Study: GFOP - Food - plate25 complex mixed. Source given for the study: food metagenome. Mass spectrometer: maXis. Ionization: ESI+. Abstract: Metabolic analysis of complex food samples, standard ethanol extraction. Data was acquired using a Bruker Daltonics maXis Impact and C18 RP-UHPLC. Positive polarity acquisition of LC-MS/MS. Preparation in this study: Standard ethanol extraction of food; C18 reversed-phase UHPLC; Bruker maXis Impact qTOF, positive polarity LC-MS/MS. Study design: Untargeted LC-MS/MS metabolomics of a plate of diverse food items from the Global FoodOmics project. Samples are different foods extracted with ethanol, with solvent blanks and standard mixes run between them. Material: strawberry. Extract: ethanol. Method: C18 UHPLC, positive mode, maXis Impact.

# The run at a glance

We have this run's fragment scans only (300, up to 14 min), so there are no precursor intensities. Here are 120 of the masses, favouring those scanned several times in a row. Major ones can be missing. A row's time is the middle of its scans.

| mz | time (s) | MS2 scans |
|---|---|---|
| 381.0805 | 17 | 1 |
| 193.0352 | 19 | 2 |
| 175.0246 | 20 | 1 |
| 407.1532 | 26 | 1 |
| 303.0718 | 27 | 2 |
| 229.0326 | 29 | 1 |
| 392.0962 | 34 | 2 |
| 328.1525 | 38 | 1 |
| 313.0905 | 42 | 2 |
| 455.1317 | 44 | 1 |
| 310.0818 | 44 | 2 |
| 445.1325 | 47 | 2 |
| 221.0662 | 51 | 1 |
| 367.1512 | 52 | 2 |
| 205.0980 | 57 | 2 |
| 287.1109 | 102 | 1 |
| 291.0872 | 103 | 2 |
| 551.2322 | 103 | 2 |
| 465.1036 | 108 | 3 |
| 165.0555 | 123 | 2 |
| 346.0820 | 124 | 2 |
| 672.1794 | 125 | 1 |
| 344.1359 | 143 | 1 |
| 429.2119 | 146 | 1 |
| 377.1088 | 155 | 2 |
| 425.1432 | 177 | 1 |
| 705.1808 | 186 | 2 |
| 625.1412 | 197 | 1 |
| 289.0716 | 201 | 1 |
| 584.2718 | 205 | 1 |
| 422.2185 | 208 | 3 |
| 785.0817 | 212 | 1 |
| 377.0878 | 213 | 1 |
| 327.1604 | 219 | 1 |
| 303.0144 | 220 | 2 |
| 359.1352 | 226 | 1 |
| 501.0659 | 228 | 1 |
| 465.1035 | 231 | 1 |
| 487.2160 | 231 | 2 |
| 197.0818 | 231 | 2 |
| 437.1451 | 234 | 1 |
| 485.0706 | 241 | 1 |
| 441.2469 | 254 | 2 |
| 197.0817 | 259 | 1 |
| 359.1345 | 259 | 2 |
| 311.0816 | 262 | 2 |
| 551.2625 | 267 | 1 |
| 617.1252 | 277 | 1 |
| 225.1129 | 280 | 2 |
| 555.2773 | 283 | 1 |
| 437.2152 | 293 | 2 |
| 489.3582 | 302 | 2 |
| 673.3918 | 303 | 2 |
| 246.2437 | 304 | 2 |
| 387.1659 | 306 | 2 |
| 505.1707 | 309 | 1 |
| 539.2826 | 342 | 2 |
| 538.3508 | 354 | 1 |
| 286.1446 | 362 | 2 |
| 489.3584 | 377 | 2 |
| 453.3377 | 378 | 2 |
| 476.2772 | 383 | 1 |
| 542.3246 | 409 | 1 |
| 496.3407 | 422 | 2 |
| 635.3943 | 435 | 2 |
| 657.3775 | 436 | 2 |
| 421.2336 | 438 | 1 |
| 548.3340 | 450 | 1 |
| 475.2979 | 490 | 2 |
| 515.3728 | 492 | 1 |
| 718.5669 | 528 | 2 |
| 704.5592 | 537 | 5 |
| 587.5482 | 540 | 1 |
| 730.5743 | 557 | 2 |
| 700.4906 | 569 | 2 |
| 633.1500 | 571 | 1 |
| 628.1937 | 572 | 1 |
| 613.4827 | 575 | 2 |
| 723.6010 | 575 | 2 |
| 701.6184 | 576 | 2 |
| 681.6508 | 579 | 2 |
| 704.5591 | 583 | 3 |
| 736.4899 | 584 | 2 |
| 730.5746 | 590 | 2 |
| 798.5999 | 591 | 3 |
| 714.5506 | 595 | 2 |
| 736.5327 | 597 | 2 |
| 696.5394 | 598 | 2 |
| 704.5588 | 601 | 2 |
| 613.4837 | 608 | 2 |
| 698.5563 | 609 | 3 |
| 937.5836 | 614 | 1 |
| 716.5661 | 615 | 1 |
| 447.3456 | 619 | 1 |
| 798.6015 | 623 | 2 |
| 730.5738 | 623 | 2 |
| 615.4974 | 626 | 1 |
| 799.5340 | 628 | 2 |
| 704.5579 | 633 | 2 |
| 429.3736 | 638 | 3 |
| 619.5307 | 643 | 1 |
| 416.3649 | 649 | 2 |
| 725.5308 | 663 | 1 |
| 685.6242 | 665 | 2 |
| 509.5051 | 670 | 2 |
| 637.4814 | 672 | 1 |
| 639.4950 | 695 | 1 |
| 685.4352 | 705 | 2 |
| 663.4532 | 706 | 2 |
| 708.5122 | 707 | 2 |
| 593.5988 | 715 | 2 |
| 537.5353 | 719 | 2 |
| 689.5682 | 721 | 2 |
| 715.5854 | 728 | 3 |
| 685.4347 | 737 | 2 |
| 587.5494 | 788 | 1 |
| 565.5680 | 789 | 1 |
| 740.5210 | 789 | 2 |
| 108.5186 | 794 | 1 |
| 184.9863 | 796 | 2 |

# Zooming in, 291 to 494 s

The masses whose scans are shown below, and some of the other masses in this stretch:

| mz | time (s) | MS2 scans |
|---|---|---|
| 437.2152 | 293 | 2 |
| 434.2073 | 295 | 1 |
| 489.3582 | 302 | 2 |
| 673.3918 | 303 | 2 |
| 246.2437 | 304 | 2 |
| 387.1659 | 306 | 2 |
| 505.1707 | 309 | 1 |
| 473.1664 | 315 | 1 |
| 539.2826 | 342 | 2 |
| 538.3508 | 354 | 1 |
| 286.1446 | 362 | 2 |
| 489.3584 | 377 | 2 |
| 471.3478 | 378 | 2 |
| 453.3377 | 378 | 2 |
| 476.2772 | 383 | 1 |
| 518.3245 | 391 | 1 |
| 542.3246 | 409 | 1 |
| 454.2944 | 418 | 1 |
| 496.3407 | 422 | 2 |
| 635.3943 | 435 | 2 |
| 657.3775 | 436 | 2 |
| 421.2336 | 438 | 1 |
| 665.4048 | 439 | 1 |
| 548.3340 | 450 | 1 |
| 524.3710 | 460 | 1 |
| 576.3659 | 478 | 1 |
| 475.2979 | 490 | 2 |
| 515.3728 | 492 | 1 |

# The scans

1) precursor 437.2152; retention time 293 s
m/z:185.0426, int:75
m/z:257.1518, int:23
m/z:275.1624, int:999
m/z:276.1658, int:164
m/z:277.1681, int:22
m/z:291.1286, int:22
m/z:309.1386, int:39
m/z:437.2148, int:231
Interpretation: Likely formula C21H34O8 ([M+Na]+, ion C21H34NaO8+).
Peaks:
- 185.0426 C6H10NaO5+
- 275.1624 C15H24NaO3+ (loss of C6H10O5)
- 437.2148 C21H34NaO8+ precursor

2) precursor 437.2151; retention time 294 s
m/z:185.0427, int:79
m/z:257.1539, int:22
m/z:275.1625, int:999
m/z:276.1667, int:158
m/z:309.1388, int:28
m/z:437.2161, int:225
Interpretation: Likely formula C21H34O8 ([M+Na]+, ion C21H34NaO8+).
Peaks:
- 185.0427 C6H10NaO5+
- 275.1625 C15H24NaO3+ (loss of C6H10O5)
- 437.2161 C21H34NaO8+ precursor

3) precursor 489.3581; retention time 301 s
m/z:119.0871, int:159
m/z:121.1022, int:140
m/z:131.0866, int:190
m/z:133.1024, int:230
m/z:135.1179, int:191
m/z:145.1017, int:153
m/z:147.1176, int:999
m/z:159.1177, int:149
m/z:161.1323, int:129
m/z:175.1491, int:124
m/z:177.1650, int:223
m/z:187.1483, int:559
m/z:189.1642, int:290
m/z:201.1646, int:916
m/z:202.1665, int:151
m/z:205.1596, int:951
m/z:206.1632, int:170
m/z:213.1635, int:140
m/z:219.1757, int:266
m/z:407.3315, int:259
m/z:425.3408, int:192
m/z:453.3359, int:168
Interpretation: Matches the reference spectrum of euscaphic acid. Formula C30H48O5, ion [M+H]+, structure CC1CCC2(C(=O)O)CCC3(C)C(=CCC4C5(C)CC(O)C(O)C(C)(C)C5CCC43C)C2C1(C)O. The isomer arjunic acid (CC1(C)CCC2(C(=O)O)CCC3(C)C(=CCC4C5(C)CC(O)C(O)C(C)(C)C5CCC43C)C2C1O) fits about as well.
Peaks:
- 119.0871 C9H11+
- 121.1022 C9H13+
- 131.0866 C10H11+
- 133.1024 C10H13+
- 135.1179 C10H15+
- 145.1017 C11H13+
- 147.1176 C11H15+
- 159.1177 C12H15+
- 175.1491 C13H19+
- 177.1650 C13H21+
- 187.1483 C14H19+
- 189.1642 C14H21+
- 201.1646 C15H21+
- 205.1596 C14H21O+
- 219.1757 C15H23O+
- 407.3315 C29H43O+

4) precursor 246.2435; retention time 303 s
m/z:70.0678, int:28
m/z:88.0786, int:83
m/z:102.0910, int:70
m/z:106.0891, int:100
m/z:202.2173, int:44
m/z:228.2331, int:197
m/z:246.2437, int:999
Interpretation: Composition C14H32NO2+; not identified further. Likely class: Fatty Acyls.
Peaks:
- 202.2173 C12H28NO+ (loss of C2H4O)
- 228.2331 C14H30NO+ (loss of H2O)
- 246.2437 C14H32NO2+ precursor

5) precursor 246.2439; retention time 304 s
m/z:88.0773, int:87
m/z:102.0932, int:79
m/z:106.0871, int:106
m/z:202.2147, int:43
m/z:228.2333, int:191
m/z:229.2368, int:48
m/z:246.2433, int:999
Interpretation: Composition C14H32NO2+; not identified further. This scan alone may not settle the call.
Peaks:
- 228.2333 C14H30NO+ (loss of H2O)
- 246.2433 C14H32NO2+ precursor

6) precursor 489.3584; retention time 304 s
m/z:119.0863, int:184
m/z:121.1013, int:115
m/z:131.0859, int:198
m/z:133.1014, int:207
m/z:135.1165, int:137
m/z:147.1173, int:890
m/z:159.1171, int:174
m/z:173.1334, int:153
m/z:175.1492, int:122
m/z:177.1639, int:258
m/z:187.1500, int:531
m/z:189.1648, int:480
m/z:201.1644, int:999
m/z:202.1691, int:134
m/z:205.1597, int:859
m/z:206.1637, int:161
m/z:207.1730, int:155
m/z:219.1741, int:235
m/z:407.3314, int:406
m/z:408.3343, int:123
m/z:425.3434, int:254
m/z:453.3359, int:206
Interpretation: C30H48O5, [M+H]+: euscaphic acid or an isomer (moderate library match). CC1CCC2(C(=O)O)CCC3(C)C(=CCC4C5(C)CC(O)C(O)C(C)(C)C5CCC43C)C2C1(C)O. (Lipids and lipid-like molecules > Prenol lipids).
Peaks:
- 119.0863 C9H11+
- 121.1013 C9H13+
- 131.0859 C10H11+
- 133.1014 C10H13+
- 135.1165 C10H15+
- 147.1173 C11H15+
- 159.1171 C12H15+
- 173.1334 C13H17+
- 175.1492 C13H19+
- 177.1639 C13H21+
- 187.1500 C14H19+
- 189.1648 C14H21+
- 201.1644 C15H21+
- 205.1597 C14H21O+
- 219.1741 C15H23O+
- 407.3314 C29H43O+
- 425.3434 C29H45O2+ (loss of CH2O2 + H2O)

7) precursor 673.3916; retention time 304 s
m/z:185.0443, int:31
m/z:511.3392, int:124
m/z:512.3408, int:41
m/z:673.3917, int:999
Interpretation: Likely formula C36H58O10 ([M+Na]+, ion C36H58NaO10+).
Structure candidates for C36H58O10 [M+Na]+, most likely first:
- 0.07 Pedunculoside, CC1CCC2(C(=O)OC3OC(CO)C(O)C(O)C3O)CCC3(C)C(=CCC4C5(C)CCC(O)C(C)(CO)C5CCC43C)C2C1(C)O
- 0.04 CC1C(CO)CCC2(C(=O)OC3OC(CO)C(O)C(O)C3O)CCC3(C)C(=CCC4C5(C)CC(O)C(O)C(C)(C)C5CCC43C)C12
- 0.03 Rosamultin, CC1CCC2(C(=O)OC3OC(CO)C(O)C(O)C3O)CCC3(C)C(=CCC4C5(C)CC(O)C(O)C(C)(C)C5CCC43C)C2C1(C)O
- 0.86 something else
Peaks:
- 511.3392 C30H48NaO5+ (loss of C6H10O5)
- 673.3917 C36H58NaO10+ precursor

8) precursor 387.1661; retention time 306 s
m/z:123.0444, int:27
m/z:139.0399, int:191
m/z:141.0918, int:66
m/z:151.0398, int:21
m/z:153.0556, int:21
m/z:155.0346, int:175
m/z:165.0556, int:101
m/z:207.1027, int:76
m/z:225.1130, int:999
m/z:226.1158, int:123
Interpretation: Likely formula C18H26O9 ([M+H]+, ion C18H27O9+).
Peaks:
- 139.0399 C7H7O3+
- 141.0918 C8H13O2+
- 155.0346 C7H7O4+
- 165.0556 C9H9O3+
- 207.1027 C12H15O3+ (loss of C6H12O6)
- 225.1130 C12H17O4+ (loss of C6H10O5)

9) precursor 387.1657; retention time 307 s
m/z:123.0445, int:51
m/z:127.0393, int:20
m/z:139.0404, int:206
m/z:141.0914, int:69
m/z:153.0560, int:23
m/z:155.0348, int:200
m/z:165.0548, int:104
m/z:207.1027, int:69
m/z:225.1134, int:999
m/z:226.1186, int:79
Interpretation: Likely formula C18H26O9 ([M+H]+, ion C18H27O9+). Likely class: Organooxygen compounds.
Peaks:
- 123.0445 C7H7O2+
- 139.0404 C7H7O3+
- 141.0914 C8H13O2+
- 155.0348 C7H7O4+
- 165.0548 C9H9O3+
- 207.1027 C12H15O3+ (loss of C6H12O6)
- 225.1134 C12H17O4+ (loss of C6H10O5)

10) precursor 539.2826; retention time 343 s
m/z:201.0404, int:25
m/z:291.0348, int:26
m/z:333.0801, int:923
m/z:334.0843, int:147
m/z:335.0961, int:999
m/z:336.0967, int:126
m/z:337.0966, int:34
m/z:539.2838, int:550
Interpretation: Likely formula C26H44O10 ([M+Na]+, ion C26H44NaO10+). Likely class: Prenol lipids.
Structure candidates for C26H44O10 [M+Na]+, most likely first:
- 0.18 CC1CCC(C(C)(C)OC2OC(COC3OCC(O)C(O)C3O)C(O)C(O)C2O)CC2=C1CCC2C
- 0.17 C=CC(C)(CCC=C(C)CCC=C(C)C)OC1OC(COC2OCC(O)C(O)C2O)C(O)C(O)C1O (in silico)
- 0.65 something else
Peaks:
- 333.0801 C11H18NaO10+
- 335.0961 C11H20NaO10+
- 539.2838 C26H44NaO10+ precursor

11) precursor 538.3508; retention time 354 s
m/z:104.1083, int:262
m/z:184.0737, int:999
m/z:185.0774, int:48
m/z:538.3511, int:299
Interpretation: Likely formula C26H52NO8P ([M+H]+, ion C26H53NO8P+).
Peaks:
- 104.1083 C5H14NO+
- 184.0737 C5H15NO4P+
- 538.3511 C26H53NO8P+ precursor

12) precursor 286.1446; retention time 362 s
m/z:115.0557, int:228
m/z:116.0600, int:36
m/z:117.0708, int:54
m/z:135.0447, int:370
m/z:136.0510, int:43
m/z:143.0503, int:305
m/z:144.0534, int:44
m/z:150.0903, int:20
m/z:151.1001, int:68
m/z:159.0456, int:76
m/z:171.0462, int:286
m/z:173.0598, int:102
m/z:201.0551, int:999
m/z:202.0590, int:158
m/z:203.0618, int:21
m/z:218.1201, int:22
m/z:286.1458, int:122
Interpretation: C17H19NO3, seen as [M+H]+. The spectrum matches Piperine, O=C(C=CC=Cc1ccc2c(c1)OCO2)N1CCCCC1 (MSI level 2).
Peaks:
- 115.0557 C9H7+ (loss of C8H13NO3)
- 117.0708 C9H9+ (loss of C8H11NO3)
- 135.0447 C8H7O2+ (loss of C9H13NO)
- 143.0503 C10H7O+ (loss of C7H13NO2)
- 159.0456 C10H7O2+ (loss of C7H13NO)
- 173.0598 C11H9O2+ (loss of C6H11NO)
- 201.0551 C12H9O3+ (loss of C5H11N)
- 218.1201 C13H16NO2+ (loss of C4H4O)
- 286.1458 C17H20NO3+ precursor

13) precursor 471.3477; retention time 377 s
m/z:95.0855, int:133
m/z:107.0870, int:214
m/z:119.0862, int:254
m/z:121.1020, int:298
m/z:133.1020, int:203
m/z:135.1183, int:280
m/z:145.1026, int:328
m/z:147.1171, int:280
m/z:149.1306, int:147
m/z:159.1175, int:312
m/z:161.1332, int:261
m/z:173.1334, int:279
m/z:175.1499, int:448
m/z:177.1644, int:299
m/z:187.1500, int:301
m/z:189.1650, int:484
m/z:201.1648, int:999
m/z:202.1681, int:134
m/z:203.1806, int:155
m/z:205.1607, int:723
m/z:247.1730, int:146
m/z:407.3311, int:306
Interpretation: Likely formula C30H46O4 ([M+H]+, ion C30H47O4+). Likely class: Prenol lipids.
Structure candidates, most likely first:
- 0.08 CC1(C)CCC2(C(=O)O)CCC3(C)C(=CCC4C5(C)CCC(=O)C(C)(CO)C5CCC43C)C2C1 as [M+H]+
- 0.07 C=C(C)C1CCC2(C(=O)O)CCC3(C)C(CCC4C5(C)CCC(=O)C(C)(C)C5C(O)CC43C)C12 as [M+H]+
- 0.03 Asiatic Acid, CC1CCC2(C(=O)O)CCC3(C)C(=CCC4C5(C)CC(O)C(O)C(C)(CO)C5CCC43C)C2C1C as [M+H-H2O]+
- 0.82 something else
Peaks:
- 95.0855 C7H11+
- 107.0870 C8H11+
- 119.0862 C9H11+
- 121.1020 C9H13+
- 133.1020 C10H13+
- 135.1183 C10H15+
- 145.1026 C11H13+
- 147.1171 C11H15+
- 159.1175 C12H15+
- 161.1332 C12H17+
- 173.1334 C13H17+
- 175.1499 C13H19+
- 177.1644 C13H21+
- 187.1500 C14H19+
- 189.1650 C14H21+
- 201.1648 C15H21+
- 203.1806 C15H23+
- 205.1607 C14H21O+
- 407.3311 C29H43O+ (loss of CH2O2 + H2O)

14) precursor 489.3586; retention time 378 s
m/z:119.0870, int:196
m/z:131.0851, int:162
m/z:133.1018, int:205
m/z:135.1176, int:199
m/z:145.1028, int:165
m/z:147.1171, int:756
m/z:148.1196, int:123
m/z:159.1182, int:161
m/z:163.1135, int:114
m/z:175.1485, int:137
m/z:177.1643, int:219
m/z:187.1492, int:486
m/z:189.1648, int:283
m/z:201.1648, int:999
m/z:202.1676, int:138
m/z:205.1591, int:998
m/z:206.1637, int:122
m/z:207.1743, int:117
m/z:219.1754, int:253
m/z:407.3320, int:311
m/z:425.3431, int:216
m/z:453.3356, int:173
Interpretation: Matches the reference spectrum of euscaphic acid. Formula C30H48O5, ion [M+H]+, structure CC1CCC2(C(=O)O)CCC3(C)C(=CCC4C5(C)CC(O)C(O)C(C)(C)C5CCC43C)C2C1(C)O. The isomer arjunic acid (CC1(C)CCC2(C(=O)O)CCC3(C)C(=CCC4C5(C)CC(O)C(O)C(C)(C)C5CCC43C)C2C1O) fits about as well. Belongs to Lipids and lipid-like molecules > Prenol lipids.
Peaks:
- 119.0870 C9H11+
- 133.1018 C10H13+
- 135.1176 C10H15+
- 145.1028 C11H13+
- 147.1171 C11H15+
- 159.1182 C12H15+
- 163.1135 C11H15O+
- 175.1485 C13H19+
- 177.1643 C13H21+
- 187.1492 C14H19+
- 189.1648 C14H21+
- 201.1648 C15H21+
- 205.1591 C14H21O+
- 207.1743 C14H23O+
- 219.1754 C15H23O+
- 407.3320 C29H43O+
- 425.3431 C29H45O2+ (loss of CH2O2 + H2O)

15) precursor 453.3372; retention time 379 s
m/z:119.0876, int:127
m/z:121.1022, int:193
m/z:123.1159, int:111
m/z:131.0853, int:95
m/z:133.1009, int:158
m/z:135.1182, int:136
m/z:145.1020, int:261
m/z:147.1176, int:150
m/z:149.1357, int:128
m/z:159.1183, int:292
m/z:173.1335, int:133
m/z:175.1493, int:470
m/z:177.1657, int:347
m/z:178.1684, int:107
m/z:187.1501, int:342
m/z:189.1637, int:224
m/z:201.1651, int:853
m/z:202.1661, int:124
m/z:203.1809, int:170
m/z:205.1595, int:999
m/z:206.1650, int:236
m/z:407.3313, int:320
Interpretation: Comes out with scan 14, and the two masses fit one molecule, C30H48O5, as [M+H]+ there and [M+H-2H2O]+ here. The ion is then C30H45O3+.
Peaks:
- 121.1022 C9H13+
- 131.0853 C10H11+
- 133.1009 C10H13+
- 135.1182 C10H15+
- 145.1020 C11H13+
- 147.1176 C11H15+
- 159.1183 C12H15+
- 173.1335 C13H17+
- 175.1493 C13H19+
- 177.1657 C13H21+
- 187.1501 C14H19+
- 189.1637 C14H21+
- 201.1651 C15H21+
- 203.1809 C15H23+
- 205.1595 C14H21O+
- 407.3313 C29H43O+ (loss of CH2O2)

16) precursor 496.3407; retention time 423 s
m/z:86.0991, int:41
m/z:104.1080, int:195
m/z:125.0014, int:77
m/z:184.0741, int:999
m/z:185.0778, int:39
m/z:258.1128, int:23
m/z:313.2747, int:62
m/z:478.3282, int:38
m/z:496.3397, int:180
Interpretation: [M+H]+ of LPC 16:0, C24H50NO7P (rule-based lipid annotation). The spectrum gives chain length, not branching or attachment site.
Peaks:
- 104.1080 C5H14NO+
- 125.0014 C2H6O4P+
- 184.0741 C5H15NO4P+
- 313.2747 C19H37O3+ (loss of C5H14NO4P)
- 496.3397 C24H51NO7P+ precursor

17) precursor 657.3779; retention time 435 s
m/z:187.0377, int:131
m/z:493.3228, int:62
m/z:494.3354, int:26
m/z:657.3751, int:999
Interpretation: Likely formula C39H54O7 ([M+Na]+, ion C39H54NaO7+). Another ion of the same compound would help confirm this.
Peaks:
- 187.0377 C9H8NaO3+
- 657.3751 C39H54NaO7+ precursor

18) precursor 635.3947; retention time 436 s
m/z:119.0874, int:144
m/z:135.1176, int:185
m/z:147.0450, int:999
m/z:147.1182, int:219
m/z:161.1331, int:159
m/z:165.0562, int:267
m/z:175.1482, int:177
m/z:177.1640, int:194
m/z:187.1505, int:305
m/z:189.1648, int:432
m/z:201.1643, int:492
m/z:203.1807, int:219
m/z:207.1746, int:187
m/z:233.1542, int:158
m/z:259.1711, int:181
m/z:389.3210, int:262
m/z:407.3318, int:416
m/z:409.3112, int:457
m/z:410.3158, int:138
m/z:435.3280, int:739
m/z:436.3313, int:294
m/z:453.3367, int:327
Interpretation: Comes out with scan 17, and together they fit one molecule, C39H54O7, as [M+Na]+ there and [M+H]+ here. So this ion is probably C39H55O7+.
Peaks:
- 135.1176 C10H15+
- 147.0450 C9H7O2+
- 147.1182 C11H15+
- 161.1331 C12H17+
- 165.0562 C9H9O3+
- 175.1482 C13H19+
- 177.1640 C13H21+
- 189.1648 C14H21+
- 201.1643 C15H21+
- 203.1807 C15H23+
- 207.1746 C14H23O+
- 233.1542 C15H21O2+
- 259.1711 C17H23O2+
- 389.3210 C29H41+
- 407.3318 C29H43O+
- 409.3112 C28H41O2+
- 435.3280 C30H43O2+
- 453.3367 C30H45O3+ (loss of C9H10O4)

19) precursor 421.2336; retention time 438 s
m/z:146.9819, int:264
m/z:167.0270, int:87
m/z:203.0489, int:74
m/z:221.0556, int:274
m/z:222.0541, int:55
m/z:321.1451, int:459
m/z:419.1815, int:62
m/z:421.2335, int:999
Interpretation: [M+Na]+ of C18H39O7P, probably Tri(butoxyethyl)phosphate, CCCCOCCOP(=O)(OCCOCCCC)OCCOCCCC. Likely class: Organic phosphoric acids and derivatives.
Structure candidates for C18H39O7P [M+Na]+, most likely first:
- 0.87 Tri(butoxyethyl)phosphate, CCCCOCCOP(=O)(OCCOCCCC)OCCOCCCC
- 0.13 something else
Peaks:
- 146.9819 C2H5NaO4P+
- 221.0556 C6H15NaO5P+
- 321.1451 C12H27NaO6P+ (loss of C6H12O)
- 421.2335 C18H39NaO7P+ precursor

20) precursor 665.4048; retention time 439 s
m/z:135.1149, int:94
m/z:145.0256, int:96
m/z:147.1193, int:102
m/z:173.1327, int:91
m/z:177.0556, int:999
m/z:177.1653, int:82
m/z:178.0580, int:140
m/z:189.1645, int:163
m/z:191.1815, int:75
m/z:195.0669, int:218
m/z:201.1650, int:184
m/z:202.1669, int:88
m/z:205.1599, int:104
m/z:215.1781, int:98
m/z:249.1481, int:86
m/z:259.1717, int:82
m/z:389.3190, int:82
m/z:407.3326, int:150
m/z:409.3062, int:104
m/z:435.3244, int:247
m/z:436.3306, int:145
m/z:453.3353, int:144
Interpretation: [M+H]+ of C40H56O8; a weak lead is 3-O-trans-Feruloyleuscaphic acid, COc1cc(C=CC(=O)OC2C(O)CC3(C)C(CCC4(C)C3CC=C3C5C(C(=O)O)(CCC(C)C5(C)O)CCC34C)C2(C)C)ccc1O or something close to it.
Structure candidates for C40H56O8 [M+H]+, most likely first:
- 0.14 3-O-trans-Feruloyleuscaphic acid, COc1cc(C=CC(=O)OC2C(O)CC3(C)C(CCC4(C)C3CC=C3C5C(C(=O)O)(CCC(C)C5(C)O)CCC34C)C2(C)C)ccc1O
- 0.13 COc1cc(C=CC(=O)OCC2(C)C(O)CCC3(C)C2CCC2(C)C3CC=C3C4C(C(=O)O)(CCC(C)C4(C)O)CCC32C)ccc1O
- 0.73 something else
Peaks:
- 173.1327 C13H17+
- 177.0556 C10H9O3+
- 177.1653 C13H21+
- 189.1645 C14H21+
- 191.1815 C14H23+
- 195.0669 C10H11O4+
- 201.1650 C15H21+
- 205.1599 C14H21O+
- 259.1717 C17H23O2+
- 407.3326 C29H43O+

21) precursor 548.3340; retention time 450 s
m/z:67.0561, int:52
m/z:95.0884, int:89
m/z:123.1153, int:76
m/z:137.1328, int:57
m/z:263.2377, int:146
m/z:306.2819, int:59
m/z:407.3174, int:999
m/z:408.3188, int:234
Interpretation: Ion formula probably C27H51NO8P+. Likely class: Glycerophospholipids.
Peaks:
- 137.1328 C10H17+
- 263.2377 C18H31O+
- 306.2819 C20H36NO+
- 407.3174 C25H43O4+ (loss of C2H8NO4P)

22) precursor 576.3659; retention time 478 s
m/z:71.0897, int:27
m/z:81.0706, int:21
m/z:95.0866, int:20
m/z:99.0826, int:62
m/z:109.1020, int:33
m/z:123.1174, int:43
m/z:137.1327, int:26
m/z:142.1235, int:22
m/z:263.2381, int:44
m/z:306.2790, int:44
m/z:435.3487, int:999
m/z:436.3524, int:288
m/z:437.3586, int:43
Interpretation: Lipid: PE 24:2 (C29H54NO8P, [M+H]+).
Peaks:
- 123.1174 C9H15+
- 263.2381 C18H31O+
- 306.2790 C20H36NO+
- 435.3487 C27H47O4+ (loss of C2H8NO4P)

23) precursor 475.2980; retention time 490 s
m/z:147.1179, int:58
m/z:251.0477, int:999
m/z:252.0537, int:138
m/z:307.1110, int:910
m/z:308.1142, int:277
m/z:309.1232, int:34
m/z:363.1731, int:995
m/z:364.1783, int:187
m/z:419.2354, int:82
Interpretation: Likely formula C28H43O4P ([M+H]+, ion C28H44O4P+). Likely class: Organic phosphoric acids and derivatives.
Peaks:
- 147.1179 C11H15+
- 251.0477 C12H12O4P+
- 307.1110 C16H20O4P+ (loss of C12H24)
- 363.1731 C20H28O4P+ (loss of C8H16)
- 419.2354 C24H36O4P+ (loss of C4H8)

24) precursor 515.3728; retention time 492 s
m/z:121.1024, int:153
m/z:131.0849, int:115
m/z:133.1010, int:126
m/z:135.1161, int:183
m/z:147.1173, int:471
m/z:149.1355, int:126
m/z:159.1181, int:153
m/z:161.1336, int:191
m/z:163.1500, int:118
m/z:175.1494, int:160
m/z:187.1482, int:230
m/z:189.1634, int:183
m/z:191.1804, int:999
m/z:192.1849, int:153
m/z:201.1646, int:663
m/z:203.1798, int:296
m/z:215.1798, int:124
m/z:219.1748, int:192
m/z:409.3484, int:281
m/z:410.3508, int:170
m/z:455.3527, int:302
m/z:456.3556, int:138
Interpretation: Likely formula C32H50O5 ([M+H]+, ion C32H51O5+).
Peaks:
- 121.1024 C9H13+
- 133.1010 C10H13+
- 147.1173 C11H15+
- 159.1181 C12H15+
- 161.1336 C12H17+
- 163.1500 C12H19+
- 175.1494 C13H19+
- 187.1482 C14H19+
- 191.1804 C14H23+
- 201.1646 C15H21+
- 203.1798 C15H23+
- 215.1798 C16H23+
- 219.1748 C15H23O+
- 409.3484 C29H45O+ (loss of C3H6O4)
- 455.3527 C30H47O3+ (loss of C2H4O2)

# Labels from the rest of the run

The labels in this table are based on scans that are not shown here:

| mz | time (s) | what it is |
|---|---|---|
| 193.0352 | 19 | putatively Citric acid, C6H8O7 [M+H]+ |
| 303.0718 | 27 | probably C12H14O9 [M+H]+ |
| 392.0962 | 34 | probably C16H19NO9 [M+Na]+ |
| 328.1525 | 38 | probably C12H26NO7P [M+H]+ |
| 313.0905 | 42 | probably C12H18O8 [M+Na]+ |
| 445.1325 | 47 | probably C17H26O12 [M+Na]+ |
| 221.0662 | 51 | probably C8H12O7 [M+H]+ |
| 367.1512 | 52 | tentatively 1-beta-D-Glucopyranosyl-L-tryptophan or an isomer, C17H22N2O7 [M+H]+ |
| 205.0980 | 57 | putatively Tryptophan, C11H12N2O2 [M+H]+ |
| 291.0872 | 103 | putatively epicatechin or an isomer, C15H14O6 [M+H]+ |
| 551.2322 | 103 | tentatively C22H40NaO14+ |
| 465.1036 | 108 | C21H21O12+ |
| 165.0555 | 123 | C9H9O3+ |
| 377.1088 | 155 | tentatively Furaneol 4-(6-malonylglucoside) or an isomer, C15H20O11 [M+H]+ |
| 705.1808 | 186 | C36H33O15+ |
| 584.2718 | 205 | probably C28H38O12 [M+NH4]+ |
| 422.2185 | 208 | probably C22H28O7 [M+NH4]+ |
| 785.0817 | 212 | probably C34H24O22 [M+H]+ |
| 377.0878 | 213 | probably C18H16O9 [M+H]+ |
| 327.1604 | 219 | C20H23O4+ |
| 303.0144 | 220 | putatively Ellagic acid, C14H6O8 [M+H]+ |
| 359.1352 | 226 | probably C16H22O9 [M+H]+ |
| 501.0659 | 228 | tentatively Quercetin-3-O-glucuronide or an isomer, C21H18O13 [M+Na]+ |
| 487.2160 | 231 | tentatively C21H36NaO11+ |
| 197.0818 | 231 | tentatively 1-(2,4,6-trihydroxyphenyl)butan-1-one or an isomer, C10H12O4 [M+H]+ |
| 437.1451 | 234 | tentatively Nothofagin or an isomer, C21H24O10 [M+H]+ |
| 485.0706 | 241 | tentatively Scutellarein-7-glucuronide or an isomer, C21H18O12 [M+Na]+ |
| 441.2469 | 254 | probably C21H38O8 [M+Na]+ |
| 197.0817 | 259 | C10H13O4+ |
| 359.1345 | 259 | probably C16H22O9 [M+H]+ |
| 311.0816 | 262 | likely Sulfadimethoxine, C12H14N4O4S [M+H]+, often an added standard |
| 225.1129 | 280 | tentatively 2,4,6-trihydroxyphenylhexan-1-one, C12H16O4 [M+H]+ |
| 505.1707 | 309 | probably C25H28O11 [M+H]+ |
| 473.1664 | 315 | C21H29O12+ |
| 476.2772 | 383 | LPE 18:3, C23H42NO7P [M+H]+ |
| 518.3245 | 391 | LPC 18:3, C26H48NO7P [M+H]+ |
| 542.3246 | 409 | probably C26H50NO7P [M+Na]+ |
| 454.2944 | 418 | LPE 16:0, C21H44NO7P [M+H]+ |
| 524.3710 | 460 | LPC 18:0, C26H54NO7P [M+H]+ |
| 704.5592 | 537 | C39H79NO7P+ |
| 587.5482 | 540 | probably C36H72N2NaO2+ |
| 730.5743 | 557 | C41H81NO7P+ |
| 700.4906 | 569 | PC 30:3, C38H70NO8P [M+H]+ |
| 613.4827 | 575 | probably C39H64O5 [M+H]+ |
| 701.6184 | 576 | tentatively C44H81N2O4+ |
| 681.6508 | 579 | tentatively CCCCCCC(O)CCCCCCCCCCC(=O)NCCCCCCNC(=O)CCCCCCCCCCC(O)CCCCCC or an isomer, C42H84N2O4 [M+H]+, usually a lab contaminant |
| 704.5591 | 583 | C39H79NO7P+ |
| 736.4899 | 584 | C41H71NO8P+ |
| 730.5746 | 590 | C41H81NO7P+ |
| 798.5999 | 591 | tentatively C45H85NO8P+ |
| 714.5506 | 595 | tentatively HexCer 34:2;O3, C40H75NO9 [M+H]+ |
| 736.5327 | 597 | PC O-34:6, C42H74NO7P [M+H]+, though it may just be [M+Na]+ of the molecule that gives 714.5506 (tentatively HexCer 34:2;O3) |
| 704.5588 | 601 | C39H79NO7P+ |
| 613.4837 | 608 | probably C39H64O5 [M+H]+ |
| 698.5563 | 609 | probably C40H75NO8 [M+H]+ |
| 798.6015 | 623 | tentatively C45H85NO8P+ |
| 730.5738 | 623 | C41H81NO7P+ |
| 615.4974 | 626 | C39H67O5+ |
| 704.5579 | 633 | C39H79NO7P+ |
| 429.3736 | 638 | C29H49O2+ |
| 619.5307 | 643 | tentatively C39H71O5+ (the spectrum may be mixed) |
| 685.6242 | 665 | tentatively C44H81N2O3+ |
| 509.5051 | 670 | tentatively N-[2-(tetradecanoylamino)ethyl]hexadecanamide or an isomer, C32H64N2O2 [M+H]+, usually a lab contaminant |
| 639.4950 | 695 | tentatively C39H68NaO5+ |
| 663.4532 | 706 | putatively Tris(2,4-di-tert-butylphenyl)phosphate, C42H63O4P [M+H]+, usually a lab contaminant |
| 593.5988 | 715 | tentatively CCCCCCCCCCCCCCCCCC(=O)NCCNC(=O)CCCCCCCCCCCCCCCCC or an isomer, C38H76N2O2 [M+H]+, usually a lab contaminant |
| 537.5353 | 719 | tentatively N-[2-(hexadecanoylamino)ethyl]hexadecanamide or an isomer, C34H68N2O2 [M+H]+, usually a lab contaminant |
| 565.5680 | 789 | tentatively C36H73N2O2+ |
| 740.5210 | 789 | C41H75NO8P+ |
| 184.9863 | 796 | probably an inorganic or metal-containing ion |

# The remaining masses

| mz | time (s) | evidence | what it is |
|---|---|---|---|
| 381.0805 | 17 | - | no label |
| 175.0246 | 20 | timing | probably [M+H-H2O]+ of the molecule that gives 193.0352 (putatively Citric acid) |
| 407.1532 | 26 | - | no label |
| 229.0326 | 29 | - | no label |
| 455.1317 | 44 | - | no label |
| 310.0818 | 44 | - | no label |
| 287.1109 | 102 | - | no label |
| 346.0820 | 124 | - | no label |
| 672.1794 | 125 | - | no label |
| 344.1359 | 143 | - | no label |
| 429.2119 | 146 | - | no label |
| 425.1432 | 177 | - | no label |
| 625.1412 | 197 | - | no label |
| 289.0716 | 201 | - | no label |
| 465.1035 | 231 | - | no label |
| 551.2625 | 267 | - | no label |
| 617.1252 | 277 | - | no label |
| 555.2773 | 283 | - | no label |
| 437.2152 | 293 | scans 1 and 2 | probably C21H34O8 [M+Na]+ |
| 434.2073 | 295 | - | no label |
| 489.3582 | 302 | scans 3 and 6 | putatively euscaphic acid or an isomer, C30H48O5 [M+H]+ |
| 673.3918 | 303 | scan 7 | probably C36H58O10 [M+Na]+ |
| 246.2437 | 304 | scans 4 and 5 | C14H32NO2+ |
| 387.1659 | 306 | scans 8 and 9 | probably C18H26O9 [M+H]+ |
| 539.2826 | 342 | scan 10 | probably C26H44O10 [M+Na]+ |
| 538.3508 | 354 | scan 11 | probably C26H52NO8P [M+H]+ |
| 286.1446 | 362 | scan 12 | putatively Piperine, C17H19NO3 [M+H]+ |
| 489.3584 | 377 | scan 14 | putatively euscaphic acid or an isomer, C30H48O5 [M+H]+ |
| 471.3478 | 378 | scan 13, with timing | probably [M+H-H2O]+ of the molecule that gives 489.3584 (putatively euscaphic acid or an isomer) |
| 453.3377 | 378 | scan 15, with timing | probably [M+H-2H2O]+ of the molecule that gives 489.3584 (putatively euscaphic acid or an isomer) |
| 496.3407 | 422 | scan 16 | LPC 16:0, C24H50NO7P [M+H]+ |
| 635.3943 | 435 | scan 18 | probably C39H54O7 [M+H]+ |
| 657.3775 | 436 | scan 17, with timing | probably [M+Na]+ of the molecule that gives 635.3943 (C39H54O7) |
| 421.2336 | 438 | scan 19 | likely Tri(butoxyethyl)phosphate, C18H39O7P [M+Na]+, usually a lab contaminant |
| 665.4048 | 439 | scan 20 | tentatively 3-O-trans-Feruloyleuscaphic acid or an isomer, C40H56O8 [M+H]+ |
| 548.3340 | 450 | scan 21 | tentatively C27H51NO8P+ |
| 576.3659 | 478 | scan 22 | PE 24:2, C29H54NO8P [M+H]+ |
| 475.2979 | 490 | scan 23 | probably C28H43O4P [M+H]+ |
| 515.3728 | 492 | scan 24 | probably C32H50O5 [M+H]+ |
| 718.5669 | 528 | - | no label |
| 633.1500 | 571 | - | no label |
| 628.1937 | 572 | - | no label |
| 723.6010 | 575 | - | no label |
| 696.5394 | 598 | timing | probably [M+H-H2O]+ of the molecule that gives 714.5506 (tentatively HexCer 34:2;O3) |
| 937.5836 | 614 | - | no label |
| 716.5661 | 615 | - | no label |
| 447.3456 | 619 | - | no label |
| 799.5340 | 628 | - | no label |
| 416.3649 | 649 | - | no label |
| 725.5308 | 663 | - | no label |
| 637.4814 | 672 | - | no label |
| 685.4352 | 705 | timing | probably [M+Na]+ of the molecule that gives 663.4532 (putatively Tris(2,4-di-tert-butylphenyl)phosphate), usually a lab contaminant |
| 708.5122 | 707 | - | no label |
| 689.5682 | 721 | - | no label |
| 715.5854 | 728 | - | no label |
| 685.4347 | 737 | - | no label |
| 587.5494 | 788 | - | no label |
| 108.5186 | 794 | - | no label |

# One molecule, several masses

- At 19 s, 2 masses probably come from one molecule, putatively Citric acid (C6H8O7): 193.0352 [M+H]+ and 175.0246 [M+H-H2O]+.
- At 377 s, 3 masses probably come from one molecule, putatively euscaphic acid or an isomer (C30H48O5): 489.3584 [M+H]+, 471.3478 [M+H-H2O]+ and 453.3377 [M+H-2H2O]+.
- At 435 s, 2 masses probably come from one molecule, C39H54O7: 635.3943 [M+H]+ and 657.3775 [M+Na]+.
- At 595 s, 2 masses probably come from one molecule, tentatively HexCer 34:2;O3 (C40H75NO9): 714.5506 [M+H]+ and 696.5394 [M+H-H2O]+.
- At 706 s, 2 masses probably come from one molecule, putatively Tris(2,4-di-tert-butylphenyl)phosphate (C42H63O4P), usually a lab contaminant: 663.4532 [M+H]+ and 685.4352 [M+Na]+.